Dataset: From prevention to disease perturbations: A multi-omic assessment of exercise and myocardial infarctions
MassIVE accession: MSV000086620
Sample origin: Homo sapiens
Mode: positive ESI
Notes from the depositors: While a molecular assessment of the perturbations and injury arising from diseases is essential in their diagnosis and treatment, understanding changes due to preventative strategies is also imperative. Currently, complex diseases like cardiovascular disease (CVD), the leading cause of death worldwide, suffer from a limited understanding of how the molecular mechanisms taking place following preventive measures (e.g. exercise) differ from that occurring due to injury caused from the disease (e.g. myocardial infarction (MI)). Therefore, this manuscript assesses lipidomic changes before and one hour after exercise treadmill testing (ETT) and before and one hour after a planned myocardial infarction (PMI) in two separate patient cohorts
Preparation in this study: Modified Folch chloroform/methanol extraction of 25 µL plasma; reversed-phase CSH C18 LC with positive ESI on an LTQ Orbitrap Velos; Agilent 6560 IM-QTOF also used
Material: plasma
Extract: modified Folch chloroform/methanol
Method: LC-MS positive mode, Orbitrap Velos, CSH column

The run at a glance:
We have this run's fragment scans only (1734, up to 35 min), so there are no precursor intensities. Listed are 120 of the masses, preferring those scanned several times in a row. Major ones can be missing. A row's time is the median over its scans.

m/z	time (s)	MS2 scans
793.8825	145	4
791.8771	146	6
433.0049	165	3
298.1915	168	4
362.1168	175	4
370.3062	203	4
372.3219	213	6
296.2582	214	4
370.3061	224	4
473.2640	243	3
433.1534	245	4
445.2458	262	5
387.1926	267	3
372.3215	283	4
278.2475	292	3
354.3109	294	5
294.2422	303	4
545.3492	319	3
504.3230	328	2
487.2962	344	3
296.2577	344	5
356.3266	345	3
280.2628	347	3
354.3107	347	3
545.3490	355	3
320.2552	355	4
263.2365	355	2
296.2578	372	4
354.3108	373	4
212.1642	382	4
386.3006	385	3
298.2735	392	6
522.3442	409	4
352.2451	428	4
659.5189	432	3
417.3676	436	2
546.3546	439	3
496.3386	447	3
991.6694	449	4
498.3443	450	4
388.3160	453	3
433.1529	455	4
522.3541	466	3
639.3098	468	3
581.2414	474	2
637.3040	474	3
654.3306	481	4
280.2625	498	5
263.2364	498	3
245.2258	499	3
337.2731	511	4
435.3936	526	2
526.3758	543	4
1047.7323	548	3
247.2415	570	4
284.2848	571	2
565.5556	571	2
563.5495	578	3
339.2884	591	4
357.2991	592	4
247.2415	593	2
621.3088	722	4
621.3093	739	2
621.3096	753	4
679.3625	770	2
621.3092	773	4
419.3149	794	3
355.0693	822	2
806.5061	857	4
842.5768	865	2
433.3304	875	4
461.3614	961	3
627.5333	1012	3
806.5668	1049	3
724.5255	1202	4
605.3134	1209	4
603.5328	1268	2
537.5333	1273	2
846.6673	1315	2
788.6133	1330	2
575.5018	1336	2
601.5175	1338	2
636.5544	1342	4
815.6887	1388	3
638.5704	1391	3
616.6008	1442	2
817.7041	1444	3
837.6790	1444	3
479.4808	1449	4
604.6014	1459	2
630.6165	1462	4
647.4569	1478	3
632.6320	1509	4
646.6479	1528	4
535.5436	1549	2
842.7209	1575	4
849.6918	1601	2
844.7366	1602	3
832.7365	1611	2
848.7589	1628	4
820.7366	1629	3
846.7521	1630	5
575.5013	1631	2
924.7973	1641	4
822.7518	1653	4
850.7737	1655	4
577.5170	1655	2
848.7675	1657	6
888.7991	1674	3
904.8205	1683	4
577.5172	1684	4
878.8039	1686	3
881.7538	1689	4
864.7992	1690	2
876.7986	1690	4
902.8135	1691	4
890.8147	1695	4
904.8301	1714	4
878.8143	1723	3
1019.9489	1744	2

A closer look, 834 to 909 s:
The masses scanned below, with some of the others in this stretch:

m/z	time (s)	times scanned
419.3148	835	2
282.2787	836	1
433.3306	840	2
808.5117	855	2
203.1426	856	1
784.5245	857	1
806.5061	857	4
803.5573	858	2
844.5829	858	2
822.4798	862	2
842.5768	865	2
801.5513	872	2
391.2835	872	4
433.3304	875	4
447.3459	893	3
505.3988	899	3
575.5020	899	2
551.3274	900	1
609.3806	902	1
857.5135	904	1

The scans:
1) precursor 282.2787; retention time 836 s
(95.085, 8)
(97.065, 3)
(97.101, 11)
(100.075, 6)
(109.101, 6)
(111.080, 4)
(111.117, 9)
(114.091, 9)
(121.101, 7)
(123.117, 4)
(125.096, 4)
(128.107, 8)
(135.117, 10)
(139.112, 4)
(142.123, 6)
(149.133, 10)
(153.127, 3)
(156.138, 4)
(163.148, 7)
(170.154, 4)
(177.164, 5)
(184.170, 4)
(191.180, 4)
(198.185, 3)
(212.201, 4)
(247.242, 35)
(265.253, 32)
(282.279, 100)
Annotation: Tentatively the lipid FA 18:1 amide (C18H35NO, [M+H]+). Estimated probability 0.61.
Peak formulas, by exact mass:
  95.085 C7H11+
  97.065 C6H9O+
  97.101 C7H13+
  100.075 C5H10NO+
  109.101 C8H13+
  111.080 C7H11O+
  111.117 C8H15+
  114.091 C6H12NO+
  121.101 C9H13+
  123.117 C9H15+
  125.096 C8H13O+
  128.107 C7H14NO+
  135.117 C10H15+
  139.112 C9H15O+
  142.123 C8H16NO+
  149.133 C11H17+
  153.127 C10H17O+
  156.138 C9H18NO+
  170.154 C10H20NO+
  184.170 C11H22NO+ loss of C7H14
  198.185 C12H24NO+ loss of C6H12
  212.201 C13H26NO+ loss of C5H10
  247.242 C18H31+ loss of H2O + NH3
  265.253 C18H33O+ loss of NH3
  282.279 precursor

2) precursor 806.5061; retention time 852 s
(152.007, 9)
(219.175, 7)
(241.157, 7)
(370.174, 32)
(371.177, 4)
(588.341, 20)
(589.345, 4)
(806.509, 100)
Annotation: [M+Na]+ of C48H69N3O6; a weak lead is CC(C)Cc1cc(Cn2c(=O)n(Cc3cc(CC(C)C)c(O)c(C(C)(C)C)c3)c(=O)n(Cc3cc(CC(C)C)c(O)c(C(C)(C)C)c3)c2=O)cc(C(C)(C)C)c1O or something close to it. Estimated probability 0.51.
Peak formulas, by exact mass:
  152.007 C3H3N3NaO3+
  219.175 C15H23O+
  241.157 C15H22NaO+
  370.174 C18H25N3NaO4+
  806.509 precursor

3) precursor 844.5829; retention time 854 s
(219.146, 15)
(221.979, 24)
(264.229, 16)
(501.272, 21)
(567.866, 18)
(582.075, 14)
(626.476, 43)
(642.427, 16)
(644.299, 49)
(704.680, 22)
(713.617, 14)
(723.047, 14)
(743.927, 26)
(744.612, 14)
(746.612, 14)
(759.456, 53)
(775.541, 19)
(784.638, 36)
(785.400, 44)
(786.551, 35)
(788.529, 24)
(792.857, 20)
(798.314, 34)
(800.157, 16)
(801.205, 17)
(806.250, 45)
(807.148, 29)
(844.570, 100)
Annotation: Ion formula probably C49H83NO8P+. This scan alone may not settle the call.

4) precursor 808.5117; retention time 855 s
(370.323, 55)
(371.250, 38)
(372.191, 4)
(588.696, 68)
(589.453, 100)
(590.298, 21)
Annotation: Ion formula probably C48H69N3NaO6+. What was isolated is the M+2 isotope of that ion. Estimated probability 0.73.

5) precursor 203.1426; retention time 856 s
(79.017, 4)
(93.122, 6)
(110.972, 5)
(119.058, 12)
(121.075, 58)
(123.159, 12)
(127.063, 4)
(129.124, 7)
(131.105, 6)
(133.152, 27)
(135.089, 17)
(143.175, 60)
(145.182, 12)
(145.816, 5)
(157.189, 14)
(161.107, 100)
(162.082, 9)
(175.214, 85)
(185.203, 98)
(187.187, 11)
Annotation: Fragments with one fitting formula: 161.107 C10H13N2+.

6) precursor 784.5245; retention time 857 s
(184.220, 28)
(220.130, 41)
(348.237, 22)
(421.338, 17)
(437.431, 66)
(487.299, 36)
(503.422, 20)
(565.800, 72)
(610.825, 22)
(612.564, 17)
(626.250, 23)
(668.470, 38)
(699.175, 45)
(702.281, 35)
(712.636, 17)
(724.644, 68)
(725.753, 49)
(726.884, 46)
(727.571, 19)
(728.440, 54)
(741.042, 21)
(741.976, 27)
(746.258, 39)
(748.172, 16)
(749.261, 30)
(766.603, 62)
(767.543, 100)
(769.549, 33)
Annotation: Comes out with scan 2, and the two masses fit one molecule, C48H69N3O6, as [M+Na]+ there and [M+H]+ here. So this ion is probably C48H70N3O6+.

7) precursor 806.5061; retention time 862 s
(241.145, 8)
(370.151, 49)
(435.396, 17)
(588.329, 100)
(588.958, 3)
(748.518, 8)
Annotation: Likely formula C48H69N3O6 ([M+Na]+, ion C48H69N3NaO6+). Estimated probability 0.75. Class: Benzene and substituted derivatives. This scan alone may not settle the call.
Peak formulas, by exact mass:
  370.151 C21H21N3NaO2+
  588.329 C34H47NNaO6+

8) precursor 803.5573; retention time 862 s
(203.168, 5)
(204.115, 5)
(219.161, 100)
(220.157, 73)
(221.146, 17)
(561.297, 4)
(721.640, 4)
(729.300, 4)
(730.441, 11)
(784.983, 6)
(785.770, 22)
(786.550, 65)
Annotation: [M+NH4]+ of C48H69N3O6; a weak lead is Irganox 3114, CC(C)(C)c1cc(Cn2c(=O)n(Cc3cc(C(C)(C)C)c(O)c(C(C)(C)C)c3)c(=O)n(Cc3cc(C(C)(C)C)c(O)c(C(C)(C)C)c3)c2=O)cc(C(C)(C)C)c1O or something close to it. What was isolated is the M+2 isotope of that ion. Estimated probability 0.53.

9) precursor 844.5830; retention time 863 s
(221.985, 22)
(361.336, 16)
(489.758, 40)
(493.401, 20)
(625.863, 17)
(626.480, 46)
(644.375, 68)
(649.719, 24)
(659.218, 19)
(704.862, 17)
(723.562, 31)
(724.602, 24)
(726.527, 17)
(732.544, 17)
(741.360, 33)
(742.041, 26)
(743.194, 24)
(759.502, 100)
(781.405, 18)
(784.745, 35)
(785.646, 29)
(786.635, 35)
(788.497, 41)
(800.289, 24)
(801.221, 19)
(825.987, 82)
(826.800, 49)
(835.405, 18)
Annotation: Ion formula probably C49H83NO8P+.

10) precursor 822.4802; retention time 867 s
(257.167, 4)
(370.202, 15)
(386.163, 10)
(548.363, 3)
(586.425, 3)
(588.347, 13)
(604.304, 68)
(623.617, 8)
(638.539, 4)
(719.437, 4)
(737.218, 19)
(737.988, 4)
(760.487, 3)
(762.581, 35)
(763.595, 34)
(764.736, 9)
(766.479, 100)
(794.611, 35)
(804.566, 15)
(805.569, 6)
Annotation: Ion formula probably C48H69KN3O6+. This ion alone may not settle the call.

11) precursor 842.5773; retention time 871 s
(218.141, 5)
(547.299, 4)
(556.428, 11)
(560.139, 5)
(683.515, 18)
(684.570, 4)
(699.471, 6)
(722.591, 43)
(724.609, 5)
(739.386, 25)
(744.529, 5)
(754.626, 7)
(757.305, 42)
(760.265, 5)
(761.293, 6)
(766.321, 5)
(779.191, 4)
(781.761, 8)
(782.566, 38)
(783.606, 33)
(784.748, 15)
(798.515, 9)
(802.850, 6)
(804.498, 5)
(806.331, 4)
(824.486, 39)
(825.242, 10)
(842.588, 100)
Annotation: Ion formula probably C50H76N5O6+. This ion alone may not settle the call.

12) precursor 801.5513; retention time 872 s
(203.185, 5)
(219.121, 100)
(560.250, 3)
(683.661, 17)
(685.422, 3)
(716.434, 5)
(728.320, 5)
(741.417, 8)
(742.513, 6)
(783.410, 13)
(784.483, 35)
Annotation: [M+NH4]+ of C48H69N3O6; a weak lead is Irganox 3114, CC(C)(C)c1cc(Cn2c(=O)n(Cc3cc(C(C)(C)C)c(O)c(C(C)(C)C)c3)c(=O)n(Cc3cc(C(C)(C)C)c(O)c(C(C)(C)C)c3)c2=O)cc(C(C)(C)C)c1O or something close to it. This scan alone may not settle the call. Estimated probability 0.67.
Peak formulas, by exact mass:
  742.513 C46H68N3O5+ loss of C2H5NO
Possible structures for C48H69N3O6 [M+NH4]+ (probability):
  Irganox 3114, CC(C)(C)c1cc(Cn2c(=O)n(Cc3cc(C(C)(C)C)c(O)c(C(C)(C)C)c3)c(=O)n(Cc3cc(C(C)(C)C)c(O)c(C(C)(C)C)c3)c2=O)cc(C(C)(C)C)c1O 0.28
  something else 0.72

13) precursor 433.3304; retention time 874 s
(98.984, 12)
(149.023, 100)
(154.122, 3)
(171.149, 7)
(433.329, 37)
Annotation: Ion formula probably C27H45O4+. This scan alone may not settle the call. Estimated probability 0.69.
Peak formulas, by exact mass:
  149.023 C8H5O3+
  433.329 precursor

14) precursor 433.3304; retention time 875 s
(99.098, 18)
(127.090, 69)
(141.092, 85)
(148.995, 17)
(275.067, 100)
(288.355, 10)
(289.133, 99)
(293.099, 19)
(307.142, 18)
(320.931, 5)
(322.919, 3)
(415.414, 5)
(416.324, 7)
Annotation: Ion formula probably C27H45O4+. This scan alone may not settle the call. Much of the strong signal is not assigned to this ion.

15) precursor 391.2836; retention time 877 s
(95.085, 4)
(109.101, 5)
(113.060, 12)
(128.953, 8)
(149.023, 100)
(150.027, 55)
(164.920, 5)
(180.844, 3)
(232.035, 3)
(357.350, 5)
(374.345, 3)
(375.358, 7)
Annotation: [M+H]+ of C24H38O4; a weak lead is Dioctyl Phthalate, CCCCCCCCOC(=O)c1ccccc1C(=O)OCCCCCCCC or something close to it. Estimated probability 0.58.
Peak formulas, by exact mass:
  95.085 C7H11+
  109.101 C8H13+
  113.060 C6H9O2+
  149.023 C8H5O3+

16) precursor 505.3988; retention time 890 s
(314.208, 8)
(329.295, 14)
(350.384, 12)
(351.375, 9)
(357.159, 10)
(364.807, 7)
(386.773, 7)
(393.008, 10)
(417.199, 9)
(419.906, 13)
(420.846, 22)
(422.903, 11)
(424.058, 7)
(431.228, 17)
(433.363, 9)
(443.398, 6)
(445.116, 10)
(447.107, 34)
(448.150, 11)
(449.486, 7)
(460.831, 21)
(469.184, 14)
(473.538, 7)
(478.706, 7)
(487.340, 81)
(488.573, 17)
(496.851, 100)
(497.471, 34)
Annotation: Ion formula probably C30H53N2O4+. This scan alone may not settle the call.

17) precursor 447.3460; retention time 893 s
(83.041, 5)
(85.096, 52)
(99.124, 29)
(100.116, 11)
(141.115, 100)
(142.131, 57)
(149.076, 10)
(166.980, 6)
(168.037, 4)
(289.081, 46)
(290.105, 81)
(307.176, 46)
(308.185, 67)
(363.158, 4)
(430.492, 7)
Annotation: Ion formula probably C28H47O4+. This scan alone may not settle the call. Much of the strong signal is not assigned to this ion.

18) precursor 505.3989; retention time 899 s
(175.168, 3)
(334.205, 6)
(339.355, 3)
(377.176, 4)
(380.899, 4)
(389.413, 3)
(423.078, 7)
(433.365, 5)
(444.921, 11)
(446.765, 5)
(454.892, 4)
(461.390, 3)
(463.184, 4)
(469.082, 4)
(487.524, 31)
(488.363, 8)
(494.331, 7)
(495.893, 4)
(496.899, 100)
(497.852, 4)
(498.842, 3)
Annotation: Ion formula probably C30H53N2O4+. This scan alone may not settle the call.

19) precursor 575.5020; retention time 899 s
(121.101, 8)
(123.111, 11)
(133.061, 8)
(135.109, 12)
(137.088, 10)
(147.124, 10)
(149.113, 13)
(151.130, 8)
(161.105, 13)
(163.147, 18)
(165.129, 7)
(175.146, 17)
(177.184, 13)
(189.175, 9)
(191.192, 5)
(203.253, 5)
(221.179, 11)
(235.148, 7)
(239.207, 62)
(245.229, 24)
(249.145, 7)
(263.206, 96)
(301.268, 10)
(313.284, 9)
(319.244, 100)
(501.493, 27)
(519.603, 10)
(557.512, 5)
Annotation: Ion formula C37H67O4+; adduct and structure open. This scan alone may not settle the call.

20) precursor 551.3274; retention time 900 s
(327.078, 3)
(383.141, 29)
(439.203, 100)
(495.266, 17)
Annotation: Likely formula C34H47O4P ([M+H]+, ion C34H48O4P+). Estimated probability 0.90.
Peak formulas, by exact mass:
  383.141 C22H24O4P+
  439.203 C26H32O4P+
  495.266 C30H40O4P+ loss of C4H8
Possible structures for C34H47O4P [M+H]+ (probability):
  bis(2,4-ditert-butylphenyl) phenyl phosphate, CC(C)(C)c1ccc(OP(=O)(Oc2ccccc2)Oc2ccc(C(C)(C)C)cc2C(C)(C)C)c(C(C)(C)C)c1 0.54
  something else 0.46

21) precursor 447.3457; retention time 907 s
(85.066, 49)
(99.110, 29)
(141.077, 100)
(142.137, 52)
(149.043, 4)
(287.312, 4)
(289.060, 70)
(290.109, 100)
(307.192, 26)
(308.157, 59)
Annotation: Ion formula probably C28H47O4+. This scan alone may not settle the call. Much of the strong signal is not assigned to this ion.

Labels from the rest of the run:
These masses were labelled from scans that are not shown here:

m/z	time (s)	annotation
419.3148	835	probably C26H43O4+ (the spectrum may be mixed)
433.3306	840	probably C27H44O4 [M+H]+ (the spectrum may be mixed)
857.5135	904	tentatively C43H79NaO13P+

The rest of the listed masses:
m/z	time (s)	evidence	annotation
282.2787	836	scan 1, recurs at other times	tentatively FA 18:1 amide, C18H35NO [M+H]+, usually a lab contaminant (perhaps background, or a peak's tail)
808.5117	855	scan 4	perhaps an isotope peak of C48H69N3NaO6+
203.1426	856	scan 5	no label
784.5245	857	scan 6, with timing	probably [M+H]+ of the molecule that gives 806.5061 (C48H69N3O6), usually a lab contaminant
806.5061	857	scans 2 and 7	tentatively CC(C)Cc1cc(Cn2c(=O)n(Cc3cc(CC(C)C)c(O)c(C(C)(C)C)c3)c(=O)n(Cc3cc(CC(C)C)c(O)c(C(C)(C)C)c3)c2=O)cc(C(C)(C)C)c1O or an isomer, C48H69N3O6 [M+Na]+, usually a lab contaminant
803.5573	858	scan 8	perhaps an isotope peak of C48H73N4O6+
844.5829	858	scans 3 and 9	tentatively C49H83NO8P+
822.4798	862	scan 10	tentatively C48H69KN3O6+
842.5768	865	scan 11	tentatively C50H76N5O6+
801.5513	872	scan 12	tentatively Irganox 3114 or an isomer, C48H69N3O6 [M+NH4]+, usually a lab contaminant
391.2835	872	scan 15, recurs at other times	tentatively Dioctyl Phthalate or an isomer, C24H38O4 [M+H]+, usually a lab contaminant (perhaps background, or a peak's tail)
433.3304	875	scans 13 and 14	tentatively C27H45O4+
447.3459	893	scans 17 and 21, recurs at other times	tentatively C28H47O4+ (the spectrum may be mixed) (perhaps background, or a peak's tail)
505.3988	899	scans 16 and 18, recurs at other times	tentatively C30H53N2O4+ (perhaps background, or a peak's tail)
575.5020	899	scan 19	probably C37H67O4+
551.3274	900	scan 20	probably C34H47O4P [M+H]+
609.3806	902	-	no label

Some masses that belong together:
- At 857 s, 2 masses probably come from one molecule, tentatively CC(C)Cc1cc(Cn2c(=O)n(Cc3cc(CC(C)C)c(O)c(C(C)(C)C)c3)c(=O)n(Cc3cc(CC(C)C)c(O)c(C(C)(C)C)c3)c2=O)cc(C(C)(C)C)c1O or an isomer (C48H69N3O6), usually a lab contaminant: 806.5061 [M+Na]+ and 784.5245 [M+H]+.